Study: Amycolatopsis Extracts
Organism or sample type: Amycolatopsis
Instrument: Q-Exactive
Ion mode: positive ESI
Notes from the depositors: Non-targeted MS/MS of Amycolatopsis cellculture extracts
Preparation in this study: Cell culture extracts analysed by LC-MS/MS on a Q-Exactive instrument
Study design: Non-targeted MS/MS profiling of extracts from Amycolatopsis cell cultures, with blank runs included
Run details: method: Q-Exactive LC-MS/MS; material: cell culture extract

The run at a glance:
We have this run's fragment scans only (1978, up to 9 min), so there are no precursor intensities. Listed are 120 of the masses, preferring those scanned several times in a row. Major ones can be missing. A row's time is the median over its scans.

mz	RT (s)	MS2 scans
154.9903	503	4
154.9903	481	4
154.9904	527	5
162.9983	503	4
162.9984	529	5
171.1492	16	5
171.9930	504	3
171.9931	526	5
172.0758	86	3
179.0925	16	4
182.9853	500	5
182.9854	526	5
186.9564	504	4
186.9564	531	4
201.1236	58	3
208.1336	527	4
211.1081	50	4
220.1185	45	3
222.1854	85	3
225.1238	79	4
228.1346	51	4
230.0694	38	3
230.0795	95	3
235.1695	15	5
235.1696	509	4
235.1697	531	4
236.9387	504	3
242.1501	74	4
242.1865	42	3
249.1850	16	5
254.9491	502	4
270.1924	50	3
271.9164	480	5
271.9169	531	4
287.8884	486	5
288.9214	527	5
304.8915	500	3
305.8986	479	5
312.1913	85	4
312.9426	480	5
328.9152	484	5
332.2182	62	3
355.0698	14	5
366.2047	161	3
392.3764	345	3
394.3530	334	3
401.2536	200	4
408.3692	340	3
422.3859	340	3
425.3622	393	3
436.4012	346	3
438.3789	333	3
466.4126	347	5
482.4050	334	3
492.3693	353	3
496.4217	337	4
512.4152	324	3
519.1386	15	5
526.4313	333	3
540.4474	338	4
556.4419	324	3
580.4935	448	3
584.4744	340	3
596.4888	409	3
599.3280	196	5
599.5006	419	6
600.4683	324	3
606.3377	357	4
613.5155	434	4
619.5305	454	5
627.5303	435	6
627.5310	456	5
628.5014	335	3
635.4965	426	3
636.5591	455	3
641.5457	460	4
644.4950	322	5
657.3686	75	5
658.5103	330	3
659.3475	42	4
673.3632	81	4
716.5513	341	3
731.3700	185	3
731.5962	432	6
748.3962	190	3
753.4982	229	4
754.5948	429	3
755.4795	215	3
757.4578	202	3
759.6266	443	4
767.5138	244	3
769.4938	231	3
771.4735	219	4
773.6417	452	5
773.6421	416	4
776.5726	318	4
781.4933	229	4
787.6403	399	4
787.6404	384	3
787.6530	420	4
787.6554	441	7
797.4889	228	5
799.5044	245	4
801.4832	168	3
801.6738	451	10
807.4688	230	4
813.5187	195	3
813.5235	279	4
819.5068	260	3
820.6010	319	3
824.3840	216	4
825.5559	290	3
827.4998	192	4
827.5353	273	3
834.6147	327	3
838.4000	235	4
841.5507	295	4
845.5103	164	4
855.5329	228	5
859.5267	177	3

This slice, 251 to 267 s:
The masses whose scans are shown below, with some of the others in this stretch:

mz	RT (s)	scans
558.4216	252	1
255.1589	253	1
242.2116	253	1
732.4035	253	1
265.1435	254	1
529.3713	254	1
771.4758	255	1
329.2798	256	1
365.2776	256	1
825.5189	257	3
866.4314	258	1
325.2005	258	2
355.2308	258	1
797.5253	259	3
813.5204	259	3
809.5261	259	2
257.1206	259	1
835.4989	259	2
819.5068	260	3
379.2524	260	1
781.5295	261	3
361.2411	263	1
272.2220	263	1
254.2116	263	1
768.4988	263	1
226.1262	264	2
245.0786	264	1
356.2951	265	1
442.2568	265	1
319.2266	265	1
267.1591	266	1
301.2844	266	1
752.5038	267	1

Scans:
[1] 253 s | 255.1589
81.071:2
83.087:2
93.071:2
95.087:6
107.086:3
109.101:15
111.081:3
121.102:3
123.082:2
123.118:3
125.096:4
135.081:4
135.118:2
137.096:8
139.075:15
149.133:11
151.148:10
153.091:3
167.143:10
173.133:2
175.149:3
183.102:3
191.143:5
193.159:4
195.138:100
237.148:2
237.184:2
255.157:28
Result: Ion formula C14H23O4+; adduct and structure open.
Peak assignments:
  m/z 109.101 C8H13+
  m/z 137.096 C9H13O+
  m/z 139.075 C8H11O2+
  m/z 149.133 C11H17+
  m/z 151.148 C11H19+
  m/z 167.143 C11H19O+ loss of C3H4O3
  m/z 191.143 C13H19O+ loss of CH2O2 + H2O
  m/z 195.138 C12H19O2+ loss of C2H4O2
  m/z 255.157 precursor

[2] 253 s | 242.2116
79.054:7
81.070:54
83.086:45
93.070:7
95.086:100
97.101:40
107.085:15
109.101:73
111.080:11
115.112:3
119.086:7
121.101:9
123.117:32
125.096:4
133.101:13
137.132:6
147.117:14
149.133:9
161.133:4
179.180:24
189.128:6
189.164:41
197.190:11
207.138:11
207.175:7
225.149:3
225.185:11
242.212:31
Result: Ion formula C14H28NO2+; adduct and structure open.
Peak assignments:
  m/z 79.054 C6H7+
  m/z 81.070 C6H9+
  m/z 83.086 C6H11+
  m/z 93.070 C7H9+
  m/z 95.086 C7H11+
  m/z 97.101 C7H13+
  m/z 107.085 C8H11+
  m/z 109.101 C8H13+
  m/z 111.080 C7H11O+
  m/z 119.086 C9H11+
  m/z 121.101 C9H13+
  m/z 123.117 C9H15+
  m/z 125.096 C8H13O+
  m/z 133.101 C10H13+
  m/z 137.132 C10H17+
  m/z 147.117 C11H15+
  m/z 149.133 C11H17+
  m/z 179.180 C13H23+ loss of CH5NO2
  m/z 189.164 C14H21+ loss of 2 H2O + NH3
  m/z 197.190 C13H25O+ loss of CH3NO
  m/z 207.175 C14H23O+ loss of H2O + NH3
  m/z 225.185 C14H25O2+ loss of NH3
  m/z 242.212 precursor

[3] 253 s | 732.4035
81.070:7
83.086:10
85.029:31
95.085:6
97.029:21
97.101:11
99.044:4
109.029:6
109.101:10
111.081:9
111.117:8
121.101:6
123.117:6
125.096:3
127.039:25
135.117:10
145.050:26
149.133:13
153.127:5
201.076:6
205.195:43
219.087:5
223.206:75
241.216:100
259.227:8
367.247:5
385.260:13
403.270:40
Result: Formula candidates: C32H62NO17+ 0.60. If right, neutral C32H58O17, [M+NH4]+. Assuming C32H62NO17+: fragment formulas: 403.270 C21H39O7+, 385.260 C21H37O6+, 367.247 C21H35O5+, 259.227 C15H31O3+, 241.216 C15H29O2+, 223.206 C15H27O+, 219.087 C9H15O6+, 205.195 C15H25+, 201.076 C9H13O5+, 153.127 C10H17O+, 149.133 C11H17+, 145.050 C6H9O4+, 135.117 C10H15+, 127.039 C6H7O3+, 123.117 C9H15+, 121.101 C9H13+, 111.117 C8H15+, 111.081 C7H11O+, 109.101 C8H13+, 109.029 C6H5O2+, 99.044 C5H7O2+, 97.101 C7H13+, 97.029 C5H5O2+, 95.085 C7H11+, 85.029 C4H5O2+, 83.086 C6H11+, 81.070 C6H9+.

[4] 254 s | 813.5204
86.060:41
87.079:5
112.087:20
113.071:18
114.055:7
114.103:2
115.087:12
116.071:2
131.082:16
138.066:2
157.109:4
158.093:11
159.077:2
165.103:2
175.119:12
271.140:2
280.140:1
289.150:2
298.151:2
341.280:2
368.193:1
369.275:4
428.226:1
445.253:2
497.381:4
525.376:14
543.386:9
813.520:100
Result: Best ion formula, uncertain: C37H69N10O10+.
Peak assignments:
  m/z 86.060 C4H8NO+
  m/z 112.087 C5H10N3+
  m/z 113.071 C5H9N2O+
  m/z 114.055 C5H8NO2+
  m/z 115.087 C5H11N2O+
  m/z 116.071 C5H10NO2+
  m/z 131.082 C5H11N2O2+
  m/z 138.066 C6H8N3O+
  m/z 157.109 C6H13N4O+
  m/z 158.093 C6H12N3O2+
  m/z 159.077 C6H11N2O3+
  m/z 165.103 C9H13N2O+
  m/z 175.119 C6H15N4O2+
  m/z 289.150 C11H21N4O5+
  m/z 341.280 C19H37N2O3+
  m/z 813.520 precursor

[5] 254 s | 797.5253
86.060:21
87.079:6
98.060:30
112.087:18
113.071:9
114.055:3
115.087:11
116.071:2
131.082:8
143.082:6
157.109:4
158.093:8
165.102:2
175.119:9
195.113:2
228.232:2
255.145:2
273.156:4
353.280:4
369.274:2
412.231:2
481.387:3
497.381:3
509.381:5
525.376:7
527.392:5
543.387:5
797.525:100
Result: Best ion formula, uncertain: C37H69N10O9+.
Peak assignments:
  m/z 86.060 C4H8NO+
  m/z 98.060 C5H8NO+
  m/z 112.087 C5H10N3+
  m/z 113.071 C5H9N2O+
  m/z 114.055 C5H8NO2+
  m/z 115.087 C5H11N2O+
  m/z 116.071 C5H10NO2+
  m/z 131.082 C5H11N2O2+
  m/z 143.082 C6H11N2O2+
  m/z 157.109 C6H13N4O+
  m/z 158.093 C6H12N3O2+
  m/z 165.102 C9H13N2O+
  m/z 175.119 C6H15N4O2+
  m/z 195.113 C10H15N2O2+
  m/z 228.232 C14H30NO+
  m/z 273.156 C11H21N4O4+
  m/z 353.280 C20H37N2O3+
  m/z 797.525 precursor

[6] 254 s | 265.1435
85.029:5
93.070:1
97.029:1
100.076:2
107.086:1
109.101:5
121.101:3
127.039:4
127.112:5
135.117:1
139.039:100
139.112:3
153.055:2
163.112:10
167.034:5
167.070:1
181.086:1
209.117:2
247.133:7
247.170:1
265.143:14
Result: Ion formula C15H21O4+; adduct and structure open.
Peak assignments:
  m/z 85.029 C4H5O2+
  m/z 109.101 C8H13+
  m/z 127.112 C8H15O+
  m/z 139.039 C7H7O3+
  m/z 163.112 C11H15O+
  m/z 167.034 C8H7O4+ loss of C7H14
  m/z 247.133 C15H19O3+ loss of H2O
  m/z 265.143 precursor

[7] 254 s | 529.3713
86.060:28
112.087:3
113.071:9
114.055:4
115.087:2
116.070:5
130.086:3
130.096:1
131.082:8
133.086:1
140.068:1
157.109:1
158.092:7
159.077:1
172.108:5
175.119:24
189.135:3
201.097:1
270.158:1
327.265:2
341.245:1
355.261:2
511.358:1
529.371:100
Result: C25H49N6O6+; most likely C25H48N6O6 as [M+H]+. No structure assigned.
Peak assignments:
  m/z 86.060 C4H8NO+
  m/z 112.087 C5H10N3+
  m/z 113.071 C5H9N2O+
  m/z 114.055 C5H8NO2+
  m/z 115.087 C5H11N2O+
  m/z 116.070 C5H10NO2+
  m/z 130.086 C6H12NO2+
  m/z 131.082 C5H11N2O2+
  m/z 158.092 C6H12N3O2+
  m/z 172.108 C7H14N3O2+
  m/z 175.119 C6H15N4O2+
  m/z 189.135 C7H17N4O2+
  m/z 327.265 C18H35N2O3+
  m/z 355.261 C19H35N2O4+
  m/z 529.371 precursor

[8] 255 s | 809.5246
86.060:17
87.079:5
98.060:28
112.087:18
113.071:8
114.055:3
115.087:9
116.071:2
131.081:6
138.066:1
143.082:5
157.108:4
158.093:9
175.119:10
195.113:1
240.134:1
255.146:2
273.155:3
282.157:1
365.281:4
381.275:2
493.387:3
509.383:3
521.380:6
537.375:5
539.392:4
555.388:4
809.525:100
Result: Low-mass fragments fit 143.082 C6H11N2O2+, 131.081 C5H11N2O2+, 116.071 C5H10NO2+, 115.087 C5H11N2O+, 114.055 C5H8NO2+, 113.071 C5H9N2O+, 112.087 C5H10N3+, 86.060 C4H8NO+.

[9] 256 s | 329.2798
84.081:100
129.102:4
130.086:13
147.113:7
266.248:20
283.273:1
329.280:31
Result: Putatively Lauroyl Lysine (C18H36N2O3, [M+H]+): C(CCCCCCC)CCCC(=O)NCCCCC(N)C(=O)O The spectrum does not place double bonds or branches. Compound class: Organic acids and derivatives / Carboxylic acids and derivatives.
Peak assignments:
  m/z 84.081 C5H10N+
  m/z 129.102 C6H13N2O+
  m/z 130.086 C6H12NO2+
  m/z 147.113 C6H15N2O2+
  m/z 266.248 C17H32NO+ loss of CH5NO2
  m/z 329.280 precursor

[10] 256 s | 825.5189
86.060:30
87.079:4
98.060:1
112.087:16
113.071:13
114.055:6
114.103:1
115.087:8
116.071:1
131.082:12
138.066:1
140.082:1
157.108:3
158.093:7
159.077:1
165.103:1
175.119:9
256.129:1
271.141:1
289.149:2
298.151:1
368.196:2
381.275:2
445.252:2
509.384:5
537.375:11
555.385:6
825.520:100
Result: Low-mass fragments fit 157.108 C6H13N4O+, 131.082 C5H11N2O2+, 115.087 C5H11N2O+, 114.055 C5H8NO2+, 113.071 C5H9N2O+, 86.060 C4H8NO+.

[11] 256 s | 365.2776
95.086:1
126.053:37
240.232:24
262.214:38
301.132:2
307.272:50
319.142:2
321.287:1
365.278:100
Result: [M+Na]+ of C19H38N2O3: Lauramidopropyl betaine, CCCCCCCCCCCC(=O)NCCC[N+](C)(C)CC(=O)[O-], or an isomer much like it.
Peak assignments:
  m/z 126.053 C4H9NNaO2+
  m/z 240.232 C15H30NO+
  m/z 262.214 C15H29NNaO+
  m/z 307.272 C17H36N2NaO+ loss of C2H2O2
  m/z 365.278 precursor

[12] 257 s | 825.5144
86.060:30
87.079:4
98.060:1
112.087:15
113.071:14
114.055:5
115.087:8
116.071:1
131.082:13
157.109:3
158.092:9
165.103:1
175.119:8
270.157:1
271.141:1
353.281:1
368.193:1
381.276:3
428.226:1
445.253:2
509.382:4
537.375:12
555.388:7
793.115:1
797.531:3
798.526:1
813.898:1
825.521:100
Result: Low-mass fragments fit 158.092 C6H12N3O2+, 131.082 C5H11N2O2+, 115.087 C5H11N2O+, 114.055 C5H8NO2+, 113.071 C5H9N2O+, 86.060 C4H8NO+.

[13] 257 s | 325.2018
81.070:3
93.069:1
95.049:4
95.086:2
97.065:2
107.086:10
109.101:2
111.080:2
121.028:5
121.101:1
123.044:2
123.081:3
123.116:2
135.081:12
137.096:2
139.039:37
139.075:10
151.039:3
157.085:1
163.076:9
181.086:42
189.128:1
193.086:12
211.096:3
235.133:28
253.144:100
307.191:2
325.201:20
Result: Best ion formula, uncertain: C18H29O5+.
Peak assignments:
  m/z 95.049 C6H7O+
  m/z 107.086 C8H11+
  m/z 121.028 C7H5O2+
  m/z 135.081 C9H11O+
  m/z 139.039 C7H7O3+
  m/z 139.075 C8H11O2+
  m/z 163.076 C10H11O2+
  m/z 181.086 C10H13O3+
  m/z 193.086 C11H13O3+
  m/z 235.133 C14H19O3+ loss of C4H10O2
  m/z 253.144 C14H21O4+ loss of C4H8O
  m/z 325.201 precursor

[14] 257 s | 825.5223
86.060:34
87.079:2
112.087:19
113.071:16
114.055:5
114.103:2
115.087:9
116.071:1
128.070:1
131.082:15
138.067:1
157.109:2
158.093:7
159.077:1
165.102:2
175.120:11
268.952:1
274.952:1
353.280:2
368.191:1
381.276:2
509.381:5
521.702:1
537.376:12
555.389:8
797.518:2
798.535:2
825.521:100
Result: Low-mass fragments fit 131.082 C5H11N2O2+, 115.087 C5H11N2O+, 114.055 C5H8NO2+, 113.071 C5H9N2O+, 112.087 C5H10N3+, 86.060 C4H8NO+.

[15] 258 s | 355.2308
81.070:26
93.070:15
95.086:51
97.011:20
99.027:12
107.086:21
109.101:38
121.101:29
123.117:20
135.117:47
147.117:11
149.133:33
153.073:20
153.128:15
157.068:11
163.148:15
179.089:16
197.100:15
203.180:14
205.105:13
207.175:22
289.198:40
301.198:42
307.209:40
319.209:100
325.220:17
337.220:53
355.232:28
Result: Best ion formula, uncertain: C20H35O3S+.
Peak assignments:
  m/z 81.070 C6H9+
  m/z 93.070 C7H9+
  m/z 95.086 C7H11+
  m/z 97.011 C5H5S+
  m/z 99.027 C5H7S+
  m/z 107.086 C8H11+
  m/z 109.101 C8H13+
  m/z 121.101 C9H13+
  m/z 123.117 C9H15+
  m/z 135.117 C10H15+
  m/z 147.117 C11H15+
  m/z 149.133 C11H17+
  m/z 153.073 C9H13S+
  m/z 153.128 C10H17O+
  m/z 157.068 C8H13OS+
  m/z 163.148 C12H19+
  m/z 179.089 C11H15S+
  m/z 197.100 C11H17OS+
  m/z 203.180 C15H23+
  m/z 207.175 C14H23O+
  m/z 289.198 C19H29S+
  m/z 301.198 C20H29S+ loss of 3 H2O
  m/z 307.209 C19H31OS+ loss of CH4O2
  m/z 319.209 C20H31OS+ loss of 2 H2O
  m/z 325.220 C19H33O2S+ loss of CH2O
  m/z 337.220 C20H33O2S+ loss of H2O
  m/z 355.232 precursor

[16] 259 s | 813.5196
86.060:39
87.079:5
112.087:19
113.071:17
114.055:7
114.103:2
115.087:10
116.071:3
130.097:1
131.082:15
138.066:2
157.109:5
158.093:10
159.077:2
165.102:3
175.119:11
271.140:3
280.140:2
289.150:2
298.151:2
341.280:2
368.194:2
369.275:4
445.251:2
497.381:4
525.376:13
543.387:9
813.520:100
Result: Best ion formula, uncertain: C37H69N10O10+.
Peak assignments:
  m/z 86.060 C4H8NO+
  m/z 112.087 C5H10N3+
  m/z 113.071 C5H9N2O+
  m/z 114.055 C5H8NO2+
  m/z 115.087 C5H11N2O+
  m/z 116.071 C5H10NO2+
  m/z 131.082 C5H11N2O2+
  m/z 138.066 C6H8N3O+
  m/z 157.109 C6H13N4O+
  m/z 158.093 C6H12N3O2+
  m/z 159.077 C6H11N2O3+
  m/z 165.102 C9H13N2O+
  m/z 175.119 C6H15N4O2+
  m/z 289.150 C11H21N4O5+
  m/z 341.280 C19H37N2O3+
  m/z 813.520 precursor

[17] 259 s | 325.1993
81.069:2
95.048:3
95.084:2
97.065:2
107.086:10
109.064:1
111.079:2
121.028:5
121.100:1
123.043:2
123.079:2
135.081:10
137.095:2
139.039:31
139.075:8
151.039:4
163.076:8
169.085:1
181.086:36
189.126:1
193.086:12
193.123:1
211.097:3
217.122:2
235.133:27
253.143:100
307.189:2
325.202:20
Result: Best ion formula, uncertain: C18H29O5+.
Peak assignments:
  m/z 107.086 C8H11+
  m/z 121.028 C7H5O2+
  m/z 135.081 C9H11O+
  m/z 139.039 C7H7O3+
  m/z 139.075 C8H11O2+
  m/z 163.076 C10H11O2+
  m/z 181.086 C10H13O3+
  m/z 193.086 C11H13O3+
  m/z 235.133 C14H19O3+ loss of C4H10O2
  m/z 253.143 C14H21O4+ loss of C4H8O
  m/z 325.202 precursor

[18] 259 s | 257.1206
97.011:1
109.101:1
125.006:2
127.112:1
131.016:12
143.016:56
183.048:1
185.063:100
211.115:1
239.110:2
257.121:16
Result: Best ion formula, uncertain: C13H21O3S+.
Peak assignments:
  m/z 131.016 C5H7O2S+
  m/z 143.016 C6H7O2S+
  m/z 185.063 C9H13O2S+ loss of C4H8O
  m/z 257.121 precursor

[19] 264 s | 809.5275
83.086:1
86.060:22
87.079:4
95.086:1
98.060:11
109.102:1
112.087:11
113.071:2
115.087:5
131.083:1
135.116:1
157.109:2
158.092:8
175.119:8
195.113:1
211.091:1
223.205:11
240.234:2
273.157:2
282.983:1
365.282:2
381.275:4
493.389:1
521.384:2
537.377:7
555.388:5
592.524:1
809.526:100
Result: Low-mass fragments fit 158.092 C6H12N3O2+, 135.116 C10H15+, 115.087 C5H11N2O+, 113.071 C5H9N2O+, 112.087 C5H10N3+, 109.102 C8H13+, 95.086 C7H11+, 86.060 C4H8NO+, 83.086 C6H11+.

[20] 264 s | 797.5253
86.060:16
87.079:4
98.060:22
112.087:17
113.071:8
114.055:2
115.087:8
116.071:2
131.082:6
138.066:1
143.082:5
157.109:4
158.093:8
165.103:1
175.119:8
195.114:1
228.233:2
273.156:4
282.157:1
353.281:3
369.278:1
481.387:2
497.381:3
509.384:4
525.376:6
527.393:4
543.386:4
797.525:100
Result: Best ion formula, uncertain: C37H69N10O9+.
Peak assignments:
  m/z 86.060 C4H8NO+
  m/z 98.060 C5H8NO+
  m/z 112.087 C5H10N3+
  m/z 113.071 C5H9N2O+
  m/z 114.055 C5H8NO2+
  m/z 115.087 C5H11N2O+
  m/z 116.071 C5H10NO2+
  m/z 131.082 C5H11N2O2+
  m/z 143.082 C6H11N2O2+
  m/z 157.109 C6H13N4O+
  m/z 158.093 C6H12N3O2+
  m/z 175.119 C6H15N4O2+
  m/z 228.233 C14H30NO+
  m/z 282.157 C12H20N5O3+
  m/z 353.281 C20H37N2O3+
  m/z 797.525 precursor

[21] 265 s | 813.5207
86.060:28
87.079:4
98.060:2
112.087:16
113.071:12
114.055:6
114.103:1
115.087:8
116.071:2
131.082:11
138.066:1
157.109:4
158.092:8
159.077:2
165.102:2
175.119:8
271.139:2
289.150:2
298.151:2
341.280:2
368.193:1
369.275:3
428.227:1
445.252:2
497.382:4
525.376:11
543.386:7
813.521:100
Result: Best ion formula, uncertain: C37H69N10O10+.
Peak assignments:
  m/z 86.060 C4H8NO+
  m/z 98.060 C5H8NO+
  m/z 112.087 C5H10N3+
  m/z 113.071 C5H9N2O+
  m/z 114.055 C5H8NO2+
  m/z 115.087 C5H11N2O+
  m/z 116.071 C5H10NO2+
  m/z 131.082 C5H11N2O2+
  m/z 138.066 C6H8N3O+
  m/z 157.109 C6H13N4O+
  m/z 158.092 C6H12N3O2+
  m/z 159.077 C6H11N2O3+
  m/z 165.102 C9H13N2O+
  m/z 175.119 C6H15N4O2+
  m/z 289.150 C11H21N4O5+
  m/z 341.280 C19H37N2O3+
  m/z 813.521 precursor

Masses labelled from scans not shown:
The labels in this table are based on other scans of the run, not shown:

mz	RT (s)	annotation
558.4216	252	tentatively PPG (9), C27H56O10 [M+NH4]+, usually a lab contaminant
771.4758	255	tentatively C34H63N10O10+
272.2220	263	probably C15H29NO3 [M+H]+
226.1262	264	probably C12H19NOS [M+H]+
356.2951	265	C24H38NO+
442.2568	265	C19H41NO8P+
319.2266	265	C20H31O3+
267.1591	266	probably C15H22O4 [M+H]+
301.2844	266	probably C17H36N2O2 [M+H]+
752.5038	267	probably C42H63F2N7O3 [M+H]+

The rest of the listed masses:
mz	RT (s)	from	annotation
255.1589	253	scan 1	C14H23O4+
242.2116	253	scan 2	C14H28NO2+
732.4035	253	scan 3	unknown
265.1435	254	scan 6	C15H21O4+
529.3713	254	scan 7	probably C25H48N6O6 [M+H]+
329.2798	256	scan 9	putatively Lauroyl Lysine or an isomer, C18H36N2O3 [M+H]+
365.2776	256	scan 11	Lauramidopropyl betaine or an isomer, C19H38N2O3 [M+Na]+, usually a lab contaminant
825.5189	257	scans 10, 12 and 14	unknown
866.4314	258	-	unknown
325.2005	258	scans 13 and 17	tentatively C18H29O5+
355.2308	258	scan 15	tentatively C20H35O3S+
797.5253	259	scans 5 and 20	tentatively C37H69N10O9+
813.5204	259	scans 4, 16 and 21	tentatively C37H69N10O10+
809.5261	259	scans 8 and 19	unknown
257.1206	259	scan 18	tentatively C13H21O3S+
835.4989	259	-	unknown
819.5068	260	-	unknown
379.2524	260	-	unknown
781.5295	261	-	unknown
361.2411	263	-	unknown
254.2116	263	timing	probably [M+H-H2O]+ of the molecule that gives 272.2220 (C15H29NO3)
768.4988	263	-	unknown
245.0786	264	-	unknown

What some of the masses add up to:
- At 263 s, 2 masses probably come from one molecule, C15H29NO3: 272.2220 [M+H]+ and 254.2116 [M+H-H2O]+.